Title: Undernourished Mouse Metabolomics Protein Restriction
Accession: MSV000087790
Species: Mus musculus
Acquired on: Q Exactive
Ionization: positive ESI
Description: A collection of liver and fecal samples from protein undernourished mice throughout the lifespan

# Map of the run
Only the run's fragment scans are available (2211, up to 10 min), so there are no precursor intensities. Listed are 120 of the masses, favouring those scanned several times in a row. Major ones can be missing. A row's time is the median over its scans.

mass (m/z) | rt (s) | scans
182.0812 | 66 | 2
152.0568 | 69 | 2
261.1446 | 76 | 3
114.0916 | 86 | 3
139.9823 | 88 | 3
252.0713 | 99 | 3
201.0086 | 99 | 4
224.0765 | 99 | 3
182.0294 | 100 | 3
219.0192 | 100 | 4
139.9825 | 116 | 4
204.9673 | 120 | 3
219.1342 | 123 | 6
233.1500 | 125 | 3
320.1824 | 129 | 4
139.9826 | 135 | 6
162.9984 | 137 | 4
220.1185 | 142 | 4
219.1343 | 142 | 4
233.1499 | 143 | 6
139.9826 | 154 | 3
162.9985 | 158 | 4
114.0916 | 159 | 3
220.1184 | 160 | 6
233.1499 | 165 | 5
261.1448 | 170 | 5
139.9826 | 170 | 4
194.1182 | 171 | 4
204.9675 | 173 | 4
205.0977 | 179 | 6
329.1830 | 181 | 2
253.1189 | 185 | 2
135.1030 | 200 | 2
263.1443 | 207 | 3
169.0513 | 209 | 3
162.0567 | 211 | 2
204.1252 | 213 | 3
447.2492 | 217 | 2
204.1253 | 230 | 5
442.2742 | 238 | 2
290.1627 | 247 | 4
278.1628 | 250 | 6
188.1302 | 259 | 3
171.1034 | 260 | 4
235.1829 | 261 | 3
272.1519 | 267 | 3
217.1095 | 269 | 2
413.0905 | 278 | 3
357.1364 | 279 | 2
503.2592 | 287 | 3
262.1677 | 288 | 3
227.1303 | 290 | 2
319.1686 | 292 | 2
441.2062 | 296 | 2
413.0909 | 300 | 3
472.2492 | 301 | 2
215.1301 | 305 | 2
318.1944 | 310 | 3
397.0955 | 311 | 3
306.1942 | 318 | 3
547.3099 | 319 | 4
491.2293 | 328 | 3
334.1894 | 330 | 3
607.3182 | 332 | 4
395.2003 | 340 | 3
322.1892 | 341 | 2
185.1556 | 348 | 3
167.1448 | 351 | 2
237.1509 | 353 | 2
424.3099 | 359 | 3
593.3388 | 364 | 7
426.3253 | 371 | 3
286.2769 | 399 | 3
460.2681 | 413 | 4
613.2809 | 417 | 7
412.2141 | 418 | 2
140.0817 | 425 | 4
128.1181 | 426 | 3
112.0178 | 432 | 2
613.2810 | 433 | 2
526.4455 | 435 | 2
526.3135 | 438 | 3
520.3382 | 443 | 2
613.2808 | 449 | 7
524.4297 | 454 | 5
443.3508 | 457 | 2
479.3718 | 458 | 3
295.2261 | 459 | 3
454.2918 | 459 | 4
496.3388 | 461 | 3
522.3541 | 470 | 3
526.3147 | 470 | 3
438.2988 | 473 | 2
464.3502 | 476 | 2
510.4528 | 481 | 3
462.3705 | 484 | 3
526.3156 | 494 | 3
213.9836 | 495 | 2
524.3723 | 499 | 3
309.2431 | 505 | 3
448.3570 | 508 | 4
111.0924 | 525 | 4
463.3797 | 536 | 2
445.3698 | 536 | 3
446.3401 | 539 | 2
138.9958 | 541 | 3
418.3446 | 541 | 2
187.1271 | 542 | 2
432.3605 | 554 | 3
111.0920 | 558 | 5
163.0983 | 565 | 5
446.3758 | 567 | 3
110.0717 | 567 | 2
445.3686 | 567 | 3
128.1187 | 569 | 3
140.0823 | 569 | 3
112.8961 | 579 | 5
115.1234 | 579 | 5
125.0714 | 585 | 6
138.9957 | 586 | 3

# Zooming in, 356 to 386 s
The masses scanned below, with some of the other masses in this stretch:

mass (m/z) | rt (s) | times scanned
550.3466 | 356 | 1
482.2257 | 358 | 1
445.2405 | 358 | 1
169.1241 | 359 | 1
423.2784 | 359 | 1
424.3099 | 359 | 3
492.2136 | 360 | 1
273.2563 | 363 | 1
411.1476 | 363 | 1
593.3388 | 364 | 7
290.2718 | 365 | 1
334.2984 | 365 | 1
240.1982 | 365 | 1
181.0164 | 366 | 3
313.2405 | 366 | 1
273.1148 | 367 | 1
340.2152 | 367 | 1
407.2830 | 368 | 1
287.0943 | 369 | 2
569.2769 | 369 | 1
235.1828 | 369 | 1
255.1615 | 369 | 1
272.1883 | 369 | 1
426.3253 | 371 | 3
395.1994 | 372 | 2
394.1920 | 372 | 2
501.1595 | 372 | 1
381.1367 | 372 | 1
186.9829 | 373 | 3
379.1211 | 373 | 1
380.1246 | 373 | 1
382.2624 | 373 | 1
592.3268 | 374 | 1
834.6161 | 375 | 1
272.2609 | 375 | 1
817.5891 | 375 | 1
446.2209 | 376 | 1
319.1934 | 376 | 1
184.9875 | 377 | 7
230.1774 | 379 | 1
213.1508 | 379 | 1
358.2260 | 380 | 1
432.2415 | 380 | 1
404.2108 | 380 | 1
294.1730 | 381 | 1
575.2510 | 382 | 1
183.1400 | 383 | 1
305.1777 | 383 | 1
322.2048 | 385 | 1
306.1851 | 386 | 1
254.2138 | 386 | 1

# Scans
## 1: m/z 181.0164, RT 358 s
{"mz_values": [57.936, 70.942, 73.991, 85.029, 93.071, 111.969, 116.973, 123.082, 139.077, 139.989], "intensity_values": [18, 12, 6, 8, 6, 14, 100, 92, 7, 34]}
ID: Reads as inorganic or metal-containing ion. Confidence 0.80.

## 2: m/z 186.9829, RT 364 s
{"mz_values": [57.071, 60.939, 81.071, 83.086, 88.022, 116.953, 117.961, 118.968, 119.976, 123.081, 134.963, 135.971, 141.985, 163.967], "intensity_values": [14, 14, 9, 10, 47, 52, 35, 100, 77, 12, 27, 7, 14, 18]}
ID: Reads as inorganic or metal-containing ion. Confidence 0.80.

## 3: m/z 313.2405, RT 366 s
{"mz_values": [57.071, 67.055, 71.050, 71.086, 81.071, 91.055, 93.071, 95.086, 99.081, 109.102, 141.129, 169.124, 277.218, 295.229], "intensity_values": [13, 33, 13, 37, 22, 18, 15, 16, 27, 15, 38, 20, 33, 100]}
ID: Composition C18H33O4+; not identified further. This scan alone may not settle the call. Confidence 0.96.
Candidates for C18H32O4 [M+H]+, with the chance of each: CCCCCC(=O)CCCC(=O)CCCCCCCC(=O)O (in silico), p=0.07; not listed, p=0.93
Annotated peaks: m/z 57.071 C4H9+; m/z 67.055 C5H7+; m/z 71.050 C4H7O+; m/z 71.086 C5H11+; m/z 81.071 C6H9+; m/z 91.055 C7H7+; m/z 93.071 C7H9+; m/z 95.086 C7H11+; m/z 99.081 C6H11O+; m/z 109.102 C8H13+; m/z 141.129 C9H17O+; m/z 169.124 C10H17O2+; m/z 277.218 C18H29O2+ loss of 2 H2O; m/z 295.229 C18H31O3+ loss of H2O

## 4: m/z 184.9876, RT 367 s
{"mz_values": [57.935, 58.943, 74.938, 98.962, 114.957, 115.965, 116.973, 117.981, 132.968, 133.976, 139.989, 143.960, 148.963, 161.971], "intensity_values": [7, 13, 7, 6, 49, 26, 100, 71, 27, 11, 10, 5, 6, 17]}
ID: Reads as inorganic or metal-containing ion. Confidence 0.80.

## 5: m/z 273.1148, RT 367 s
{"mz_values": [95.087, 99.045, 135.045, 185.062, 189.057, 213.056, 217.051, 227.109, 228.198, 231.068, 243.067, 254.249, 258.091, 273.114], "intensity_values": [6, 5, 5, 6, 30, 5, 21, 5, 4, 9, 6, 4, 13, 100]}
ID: Likely formula C16H16O4 ([M+H]+, ion C16H17O4+). Confidence 0.91.
Annotated peaks: m/z 95.087 C7H11+; m/z 99.045 C5H7O2+; m/z 135.045 C8H7O2+; m/z 185.062 C12H9O2+ loss of C4H8O2; m/z 189.057 C11H9O3+ loss of C5H8O; m/z 213.056 C13H9O3+ loss of C3H8O; m/z 217.051 C12H9O4+ loss of C4H8; m/z 227.109 C15H15O2+ loss of CH2O2; m/z 231.068 C13H11O4+ loss of C3H6; m/z 243.067 C14H11O4+ loss of C2H6; m/z 273.114 C16H17O4+ precursor

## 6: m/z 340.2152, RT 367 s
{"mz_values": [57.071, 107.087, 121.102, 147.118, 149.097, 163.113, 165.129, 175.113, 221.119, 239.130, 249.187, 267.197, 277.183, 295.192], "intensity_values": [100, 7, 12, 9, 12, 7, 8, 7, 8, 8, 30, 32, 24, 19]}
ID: Composition C18H30NO5+; not identified further. Confidence 0.99.
Annotated peaks: m/z 57.071 C4H9+; m/z 107.087 C8H11+; m/z 121.102 C9H13+; m/z 147.118 C11H15+; m/z 149.097 C10H13O+; m/z 163.113 C11H15O+; m/z 165.129 C11H17O+; m/z 175.113 C12H15O+; m/z 221.119 C13H17O3+; m/z 239.130 C13H19O4+; m/z 249.187 C16H25O2+ loss of C2H5NO3; m/z 267.197 C16H27O3+ loss of C2H3NO2; m/z 277.183 C17H25O3+ loss of CH5NO2; m/z 295.192 C17H27O4+ loss of CH3NO

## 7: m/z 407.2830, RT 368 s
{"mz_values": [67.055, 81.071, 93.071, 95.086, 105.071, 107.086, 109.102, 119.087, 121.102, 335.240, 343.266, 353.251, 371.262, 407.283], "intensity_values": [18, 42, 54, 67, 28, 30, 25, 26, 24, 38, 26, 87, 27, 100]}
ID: Likely formula C24H38O5 ([M+H]+, ion C24H39O5+). Confidence 0.96. Likely class: Steroids and steroid derivatives.
Candidates for C24H38O5 [M+H]+, with the chance of each: CC(CCC(=O)O)C1CCC2C3C(=O)C(O)C4CC(O)CCC4(C)C3CCC12C, p=0.14; 3alpha,12beta-Dihydroxy-11-oxo-5beta-cholan-24-oic Acid, CC(CCC(=O)O)C1CCC2C3CCC4CC(O)CCC4(C)C3C(=O)C(O)C12C, p=0.06; 7-Ketodeoxycholic acid, CC(CCC(=O)O)C1CCC2C3C(=O)CC4CC(O)CCC4(C)C3CC(O)C12C, p=0.04; CC(CCC(=O)O)C1CCC2C3CCC4CC(O)CCC4(C)C3CC(=O)OC12C, p=0.04; not listed, p=0.72
Annotated peaks: m/z 67.055 C5H7+; m/z 81.071 C6H9+; m/z 93.071 C7H9+; m/z 95.086 C7H11+; m/z 105.071 C8H9+; m/z 107.086 C8H11+; m/z 109.102 C8H13+; m/z 119.087 C9H11+; m/z 121.102 C9H13+; m/z 335.240 C24H31O+; m/z 343.266 C23H35O2+ loss of CH2O2 + H2O; m/z 353.251 C24H33O2+ loss of 3 H2O; m/z 371.262 C24H35O3+ loss of 2 H2O; m/z 407.283 C24H39O5+ precursor

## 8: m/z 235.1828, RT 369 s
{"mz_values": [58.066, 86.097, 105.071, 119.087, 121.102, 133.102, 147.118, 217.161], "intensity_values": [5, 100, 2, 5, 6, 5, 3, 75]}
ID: Likely formula C14H22N2O ([M+H]+, ion C14H23N2O+). Confidence 1.00. Likely class: Benzene and substituted derivatives.
Annotated peaks: m/z 58.066 C3H8N+; m/z 86.097 C5H12N+; m/z 119.087 C9H11+; m/z 121.102 C9H13+; m/z 133.102 C10H13+

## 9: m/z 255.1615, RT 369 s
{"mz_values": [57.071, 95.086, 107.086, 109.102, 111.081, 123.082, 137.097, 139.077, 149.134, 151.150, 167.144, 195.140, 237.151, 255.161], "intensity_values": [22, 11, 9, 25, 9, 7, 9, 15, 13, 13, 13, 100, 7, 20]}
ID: Likely formula C14H22O4 ([M+H]+, ion C14H23O4+). Confidence 0.90.
Annotated peaks: m/z 57.071 C4H9+; m/z 95.086 C7H11+; m/z 107.086 C8H11+; m/z 109.102 C8H13+; m/z 111.081 C7H11O+; m/z 123.082 C8H11O+; m/z 137.097 C9H13O+; m/z 139.077 C8H11O2+; m/z 149.134 C11H17+; m/z 151.150 C11H19+; m/z 167.144 C11H19O+ loss of C3H4O3; m/z 195.140 C12H19O2+ loss of C2H4O2; m/z 237.151 C14H21O3+ loss of H2O; m/z 255.161 C14H23O4+ precursor

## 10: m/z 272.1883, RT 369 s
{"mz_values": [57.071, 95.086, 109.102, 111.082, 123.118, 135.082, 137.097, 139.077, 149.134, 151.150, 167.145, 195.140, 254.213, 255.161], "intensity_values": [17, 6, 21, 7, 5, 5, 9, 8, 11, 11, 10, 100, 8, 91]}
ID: Comes out with scan 9, and the two masses fit one molecule, C14H22O4, as [M+H]+ there and [M+NH4]+ here. So this ion is probably C14H26NO4+.
Annotated peaks: m/z 57.071 C4H9+; m/z 95.086 C7H11+; m/z 109.102 C8H13+; m/z 111.082 C7H11O+; m/z 123.118 C9H15+; m/z 135.082 C9H11O+; m/z 137.097 C9H13O+; m/z 139.077 C8H11O2+; m/z 149.134 C11H17+; m/z 151.150 C11H19+; m/z 167.145 C11H19O+; m/z 195.140 C12H19O2+ loss of C2H7NO2; m/z 255.161 C14H23O4+ loss of NH3

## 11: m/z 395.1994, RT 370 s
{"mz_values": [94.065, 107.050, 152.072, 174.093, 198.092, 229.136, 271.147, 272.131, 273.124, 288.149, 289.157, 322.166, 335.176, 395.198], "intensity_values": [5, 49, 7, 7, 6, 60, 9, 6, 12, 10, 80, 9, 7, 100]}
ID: Best ion formula, uncertain: C20H31N2O4S+. Confidence 0.73.
Annotated peaks: m/z 94.065 C6H8N+; m/z 107.050 C7H7O+; m/z 152.072 C8H10NO2+; m/z 198.092 C13H12NO+; m/z 335.176 C18H27N2O2S+ loss of C2H4O2; m/z 395.198 C20H31N2O4S+ precursor

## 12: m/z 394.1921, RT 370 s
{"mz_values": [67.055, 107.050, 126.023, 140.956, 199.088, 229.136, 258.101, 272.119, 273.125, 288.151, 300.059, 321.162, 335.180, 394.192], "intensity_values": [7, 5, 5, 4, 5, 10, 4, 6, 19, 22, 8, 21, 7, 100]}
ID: Best ion formula, uncertain: C26H24N3O+. Confidence 0.56.
Annotated peaks: m/z 67.055 C5H7+; m/z 107.050 C7H7O+; m/z 199.088 C12H11N2O+; m/z 229.136 C14H17N2O+; m/z 258.101 C17H12N3+; m/z 272.119 C18H14N3+; m/z 273.125 C20H17O+; m/z 288.151 C19H18N3+; m/z 321.162 C25H21+ loss of CH3N3O; m/z 394.192 C26H24N3O+ precursor

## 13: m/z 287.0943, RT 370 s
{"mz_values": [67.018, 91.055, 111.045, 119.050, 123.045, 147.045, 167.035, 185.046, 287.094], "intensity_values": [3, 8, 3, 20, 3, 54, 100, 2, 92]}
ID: Putatively Sakuranetin (C16H14O5, [M+H]+): COc1cc(O)c2c(c1)OC(c1ccc(O)cc1)CC2=O. Compound class: Phenylpropanoids and polyketides / Flavonoids.
Annotated peaks: m/z 67.018 C4H3O+; m/z 91.055 C7H7+ benzyl/tropylium; m/z 111.045 C6H7O2+; m/z 119.050 C8H7O+; m/z 123.045 C7H7O2+; m/z 147.045 C9H7O2+; m/z 167.035 C8H7O4+; m/z 287.094 C16H15O5+ precursor

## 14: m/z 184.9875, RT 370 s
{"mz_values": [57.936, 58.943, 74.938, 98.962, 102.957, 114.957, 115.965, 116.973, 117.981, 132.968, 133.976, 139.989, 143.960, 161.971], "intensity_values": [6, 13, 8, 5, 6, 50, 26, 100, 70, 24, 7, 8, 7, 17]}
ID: Reads as inorganic or metal-containing ion. Confidence 0.80.

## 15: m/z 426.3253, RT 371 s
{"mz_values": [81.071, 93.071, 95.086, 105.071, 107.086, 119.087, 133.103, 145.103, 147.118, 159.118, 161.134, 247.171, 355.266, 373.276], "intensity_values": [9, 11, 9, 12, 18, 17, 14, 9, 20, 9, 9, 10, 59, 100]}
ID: Composition C24H44NO5+; not identified further. Confidence 0.96. Likely class: Steroids and steroid derivatives. This scan alone may not settle the call.
Annotated peaks: m/z 81.071 C6H9+; m/z 93.071 C7H9+; m/z 95.086 C7H11+; m/z 105.071 C8H9+; m/z 107.086 C8H11+; m/z 119.087 C9H11+; m/z 133.103 C10H13+; m/z 145.103 C11H13+; m/z 147.118 C11H15+; m/z 159.118 C12H15+; m/z 161.134 C12H17+; m/z 355.266 C24H35O2+; m/z 373.276 C24H37O3+ loss of 2 H2O + NH3

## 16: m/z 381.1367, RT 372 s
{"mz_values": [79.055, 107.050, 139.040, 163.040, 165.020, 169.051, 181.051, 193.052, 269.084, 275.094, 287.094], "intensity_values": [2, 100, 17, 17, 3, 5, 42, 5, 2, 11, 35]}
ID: Likely formula C22H20O6 ([M+H]+, ion C22H21O6+). This scan alone may not settle the call. Confidence 0.92.
Candidates for C22H20O6 [M+H]+, with the chance of each: O=C(CCc1ccc(O)cc1)c1c(O)cc(O)c(Cc2ccccc2O)c1O (in silico), p=0.16; CC(=O)c1c(O)c(Cc2ccccc2O)c(O)c(Cc2ccccc2O)c1O, p=0.04; not listed, p=0.80
Annotated peaks: m/z 107.050 C7H7O+; m/z 139.040 C7H7O3+; m/z 163.040 C9H7O3+; m/z 169.051 C8H9O4+; m/z 181.051 C9H9O4+; m/z 193.052 C10H9O4+; m/z 275.094 C15H15O5+; m/z 287.094 C16H15O5+ loss of C6H6O

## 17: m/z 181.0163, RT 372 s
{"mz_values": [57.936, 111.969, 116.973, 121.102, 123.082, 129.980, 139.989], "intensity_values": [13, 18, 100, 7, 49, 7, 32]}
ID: Reads as inorganic or metal-containing ion. Confidence 0.80.

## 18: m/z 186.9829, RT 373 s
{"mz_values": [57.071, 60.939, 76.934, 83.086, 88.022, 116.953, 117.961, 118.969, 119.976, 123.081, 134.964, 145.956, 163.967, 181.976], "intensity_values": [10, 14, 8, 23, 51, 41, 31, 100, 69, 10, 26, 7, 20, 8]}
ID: Reads as inorganic or metal-containing ion. Confidence 0.80.

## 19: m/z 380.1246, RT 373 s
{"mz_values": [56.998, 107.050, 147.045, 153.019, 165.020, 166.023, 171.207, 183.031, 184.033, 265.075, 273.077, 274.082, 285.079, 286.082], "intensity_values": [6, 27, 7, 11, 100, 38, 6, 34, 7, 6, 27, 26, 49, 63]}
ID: Fragments with one fitting formula: 56.998 C2HO2+. Ranked ion formulas (unconfirmed): C16H24NNaO6P+ 0.09.

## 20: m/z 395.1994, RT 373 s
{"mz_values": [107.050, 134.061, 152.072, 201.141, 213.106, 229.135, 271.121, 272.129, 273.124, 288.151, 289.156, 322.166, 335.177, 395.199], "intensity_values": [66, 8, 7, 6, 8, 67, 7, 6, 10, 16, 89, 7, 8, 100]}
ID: Likely formula C23H26N2O4 ([M+H]+, ion C23H27N2O4+). Confidence 0.89.
Annotated peaks: m/z 107.050 C7H7O+; m/z 134.061 C8H8NO+; m/z 152.072 C8H10NO2+; m/z 201.141 C13H17N2+; m/z 229.135 C14H17N2O+; m/z 272.129 C16H18NO3+; m/z 273.124 C15H17N2O3+; m/z 335.177 C21H23N2O2+ loss of C2H4O2; m/z 395.199 C23H27N2O4+ precursor

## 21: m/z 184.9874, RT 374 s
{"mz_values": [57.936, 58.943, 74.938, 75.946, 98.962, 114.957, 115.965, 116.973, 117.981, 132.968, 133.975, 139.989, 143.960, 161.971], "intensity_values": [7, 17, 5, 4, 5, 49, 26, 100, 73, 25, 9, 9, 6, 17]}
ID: Reads as inorganic or metal-containing ion. Confidence 0.80.

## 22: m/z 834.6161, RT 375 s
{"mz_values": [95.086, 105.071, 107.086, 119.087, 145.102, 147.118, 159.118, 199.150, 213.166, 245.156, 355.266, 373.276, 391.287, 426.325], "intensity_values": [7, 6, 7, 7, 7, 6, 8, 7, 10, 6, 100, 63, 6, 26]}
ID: Tentatively cholic acid, CC(CCC(=O)O)C1CCC2C3C(O)CC4CC(O)CCC4(C)C3CC(O)C12C (C24H40O5, [2M+NH4]+). Confidence 0.51. Likely class: Steroids and steroid derivatives. This ion alone may not settle the call.
Annotated peaks: m/z 95.086 C7H11+; m/z 105.071 C8H9+; m/z 107.086 C8H11+; m/z 119.087 C9H11+; m/z 145.102 C11H13+; m/z 147.118 C11H15+; m/z 159.118 C12H15+; m/z 199.150 C15H19+; m/z 213.166 C16H21+; m/z 245.156 C16H21O2+; m/z 355.266 C24H35O2+; m/z 373.276 C24H37O3+; m/z 391.287 C24H39O4+; m/z 426.325 C24H44NO5+

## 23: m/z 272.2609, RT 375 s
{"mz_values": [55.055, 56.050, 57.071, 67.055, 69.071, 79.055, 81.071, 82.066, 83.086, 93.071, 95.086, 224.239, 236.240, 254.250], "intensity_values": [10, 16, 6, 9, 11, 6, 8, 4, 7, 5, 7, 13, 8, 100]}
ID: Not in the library, but it fragments like SPB 17:1;O2 offset by -14.0157 = -CH2. Likely C16H33NO2, observed as [M+H]+. Most simply one CH2 fewer (demethylated form or lower homolog), position undetermined. The formula is firmer than the structure.
Annotated peaks: m/z 55.055 C4H7+; m/z 56.050 C3H6N+; m/z 57.071 C4H9+; m/z 67.055 C5H7+; m/z 69.071 C5H9+; m/z 79.055 C6H7+; m/z 81.071 C6H9+; m/z 82.066 C5H8N+; m/z 83.086 C6H11+; m/z 93.071 C7H9+; m/z 95.086 C7H11+; m/z 224.239 C15H30N+ loss of CH4O2; m/z 236.240 C16H30N+ loss of 2 H2O; m/z 254.250 C16H32NO+ loss of H2O

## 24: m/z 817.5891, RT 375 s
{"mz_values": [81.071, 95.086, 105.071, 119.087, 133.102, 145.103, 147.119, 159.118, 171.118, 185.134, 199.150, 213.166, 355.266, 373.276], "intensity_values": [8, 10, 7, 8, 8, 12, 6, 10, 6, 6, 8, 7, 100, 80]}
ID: Appears at about the same time as scan 22, and together they fit one molecule, C24H40O5, as [2M+NH4]+ there and [2M+H]+ here. So this ion is probably C48H81O10+.
Annotated peaks: m/z 81.071 C6H9+; m/z 95.086 C7H11+; m/z 105.071 C8H9+; m/z 119.087 C9H11+; m/z 133.102 C10H13+; m/z 145.103 C11H13+; m/z 147.119 C11H15+; m/z 159.118 C12H15+; m/z 171.118 C13H15+; m/z 185.134 C14H17+; m/z 199.150 C15H19+; m/z 213.166 C16H21+; m/z 355.266 C24H35O2+; m/z 373.276 C24H37O3+

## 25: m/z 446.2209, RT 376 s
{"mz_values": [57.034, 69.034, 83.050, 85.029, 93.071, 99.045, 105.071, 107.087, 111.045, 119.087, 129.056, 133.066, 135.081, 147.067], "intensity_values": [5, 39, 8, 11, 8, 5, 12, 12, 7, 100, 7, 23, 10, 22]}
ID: Fragments with one fitting formula: 107.087 C8H11+, 93.071 C7H9+, 85.029 C4H5O2+, 57.034 C3H5O+. Ranked ion formulas (unconfirmed): C21H36NO7S+ 0.25; C24H32NO7+ 0.10.

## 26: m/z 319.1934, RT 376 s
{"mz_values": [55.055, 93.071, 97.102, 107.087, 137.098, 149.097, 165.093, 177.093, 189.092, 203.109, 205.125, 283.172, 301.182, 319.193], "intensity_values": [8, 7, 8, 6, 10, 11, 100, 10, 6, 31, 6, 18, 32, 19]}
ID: Likely formula C19H26O4 ([M+H]+, ion C19H27O4+). This scan alone may not settle the call. Confidence 0.81.
Annotated peaks: m/z 55.055 C4H7+; m/z 93.071 C7H9+; m/z 97.102 C7H13+; m/z 107.087 C8H11+; m/z 137.098 C9H13O+; m/z 149.097 C10H13O+; m/z 165.093 C10H13O2+; m/z 177.093 C11H13O2+; m/z 189.092 C12H13O2+; m/z 203.109 C13H15O2+; m/z 205.125 C13H17O2+; m/z 283.172 C19H23O2+ loss of 2 H2O; m/z 301.182 C19H25O3+ loss of H2O; m/z 319.193 C19H27O4+ precursor

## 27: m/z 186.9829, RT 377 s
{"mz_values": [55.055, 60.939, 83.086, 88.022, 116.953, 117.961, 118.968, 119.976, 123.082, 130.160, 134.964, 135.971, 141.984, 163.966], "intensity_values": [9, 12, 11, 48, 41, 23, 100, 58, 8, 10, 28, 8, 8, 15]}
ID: Reads as inorganic or metal-containing ion. Confidence 0.80.

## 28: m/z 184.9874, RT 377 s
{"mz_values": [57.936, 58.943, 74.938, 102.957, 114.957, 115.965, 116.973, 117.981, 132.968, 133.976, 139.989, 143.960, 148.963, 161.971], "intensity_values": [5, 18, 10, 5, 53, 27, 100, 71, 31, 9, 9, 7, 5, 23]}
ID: Reads as inorganic or metal-containing ion. Confidence 0.80.

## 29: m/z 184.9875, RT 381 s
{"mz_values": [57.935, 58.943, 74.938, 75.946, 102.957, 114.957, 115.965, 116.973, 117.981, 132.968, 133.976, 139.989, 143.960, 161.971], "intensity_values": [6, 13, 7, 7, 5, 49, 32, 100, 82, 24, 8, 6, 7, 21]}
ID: Reads as inorganic or metal-containing ion. Confidence 0.80.

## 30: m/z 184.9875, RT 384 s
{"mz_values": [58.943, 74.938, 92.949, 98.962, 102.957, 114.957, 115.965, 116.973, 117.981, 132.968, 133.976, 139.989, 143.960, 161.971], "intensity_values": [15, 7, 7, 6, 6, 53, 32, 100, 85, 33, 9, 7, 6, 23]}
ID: Reads as inorganic or metal-containing ion. Confidence 0.80.

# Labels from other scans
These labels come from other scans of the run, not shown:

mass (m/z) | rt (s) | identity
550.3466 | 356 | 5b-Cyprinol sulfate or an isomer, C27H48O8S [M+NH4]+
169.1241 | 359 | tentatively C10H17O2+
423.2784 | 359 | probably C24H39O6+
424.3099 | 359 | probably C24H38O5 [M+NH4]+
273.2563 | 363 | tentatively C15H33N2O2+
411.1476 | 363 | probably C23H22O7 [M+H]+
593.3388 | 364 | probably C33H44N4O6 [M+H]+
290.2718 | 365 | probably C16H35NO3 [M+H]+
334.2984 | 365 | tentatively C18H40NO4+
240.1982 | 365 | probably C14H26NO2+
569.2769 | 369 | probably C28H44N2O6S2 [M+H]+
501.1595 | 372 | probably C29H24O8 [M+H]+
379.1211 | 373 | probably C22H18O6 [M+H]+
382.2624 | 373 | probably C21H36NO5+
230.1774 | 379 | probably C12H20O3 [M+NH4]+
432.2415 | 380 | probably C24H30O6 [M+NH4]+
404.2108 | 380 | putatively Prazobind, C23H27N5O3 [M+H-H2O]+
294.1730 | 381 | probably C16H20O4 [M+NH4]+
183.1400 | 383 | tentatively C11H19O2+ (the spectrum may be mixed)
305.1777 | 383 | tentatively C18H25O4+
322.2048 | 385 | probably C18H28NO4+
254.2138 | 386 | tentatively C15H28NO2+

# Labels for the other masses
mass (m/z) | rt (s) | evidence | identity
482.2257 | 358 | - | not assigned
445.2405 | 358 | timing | probably [M+K]+ of the molecule that gives 424.3099 (C24H38O5)
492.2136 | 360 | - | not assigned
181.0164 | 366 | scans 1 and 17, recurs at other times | probably an inorganic or metal-containing ion (perhaps background, or a peak's tail)
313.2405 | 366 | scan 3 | probably C18H33O4+
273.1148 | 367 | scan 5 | probably C16H16O4 [M+H]+
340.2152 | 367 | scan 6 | C18H30NO5+
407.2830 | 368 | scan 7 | probably C24H38O5 [M+H]+
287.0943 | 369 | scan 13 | putatively Sakuranetin, C16H14O5 [M+H]+
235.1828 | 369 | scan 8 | probably C14H22N2O [M+H]+
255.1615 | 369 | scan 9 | probably C14H22O4 [M+H]+
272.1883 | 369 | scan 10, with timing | probably [M+NH4]+ of the molecule that gives 255.1615 (C14H22O4)
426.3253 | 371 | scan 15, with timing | probably [M+NH4]+ of the molecule that gives 834.6161 (tentatively cholic acid)
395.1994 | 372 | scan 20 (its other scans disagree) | probably C23H26N2O4 [M+H]+
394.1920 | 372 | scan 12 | tentatively C26H24N3O+
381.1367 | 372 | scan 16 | probably C22H20O6 [M+H]+
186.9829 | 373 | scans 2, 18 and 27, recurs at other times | probably an inorganic or metal-containing ion (perhaps background, or a peak's tail)
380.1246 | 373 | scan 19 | not assigned
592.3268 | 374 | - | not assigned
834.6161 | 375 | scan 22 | tentatively cholic acid, C24H40O5 [2M+NH4]+
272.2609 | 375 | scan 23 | probably C16H33NO2 [M+H]+
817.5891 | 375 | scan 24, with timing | probably [2M+H]+ of the molecule that gives 834.6161 (tentatively cholic acid)
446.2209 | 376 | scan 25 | not assigned
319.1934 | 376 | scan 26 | probably C19H26O4 [M+H]+
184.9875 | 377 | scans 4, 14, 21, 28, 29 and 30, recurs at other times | probably an inorganic or metal-containing ion (perhaps background, or a peak's tail)
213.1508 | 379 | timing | probably [M+H]+ of the molecule that gives 230.1774 (C12H20O3)
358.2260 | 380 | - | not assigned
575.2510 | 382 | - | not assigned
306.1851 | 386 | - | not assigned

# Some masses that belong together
- At 359 s, 2 masses probably come from one molecule, C24H38O5: 424.3099 [M+NH4]+ and 445.2405 [M+K]+.
- At 369 s, 2 masses probably come from one molecule, C14H22O4: 255.1615 [M+H]+ and 272.1883 [M+NH4]+.
- At 375 s, 3 masses probably come from one molecule, tentatively cholic acid (C24H40O5): 834.6161 [2M+NH4]+, 426.3253 [M+NH4]+ and 817.5891 [2M+H]+.
- At 379 s, 2 masses probably come from one molecule, C12H20O3: 230.1774 [M+NH4]+ and 213.1508 [M+H]+.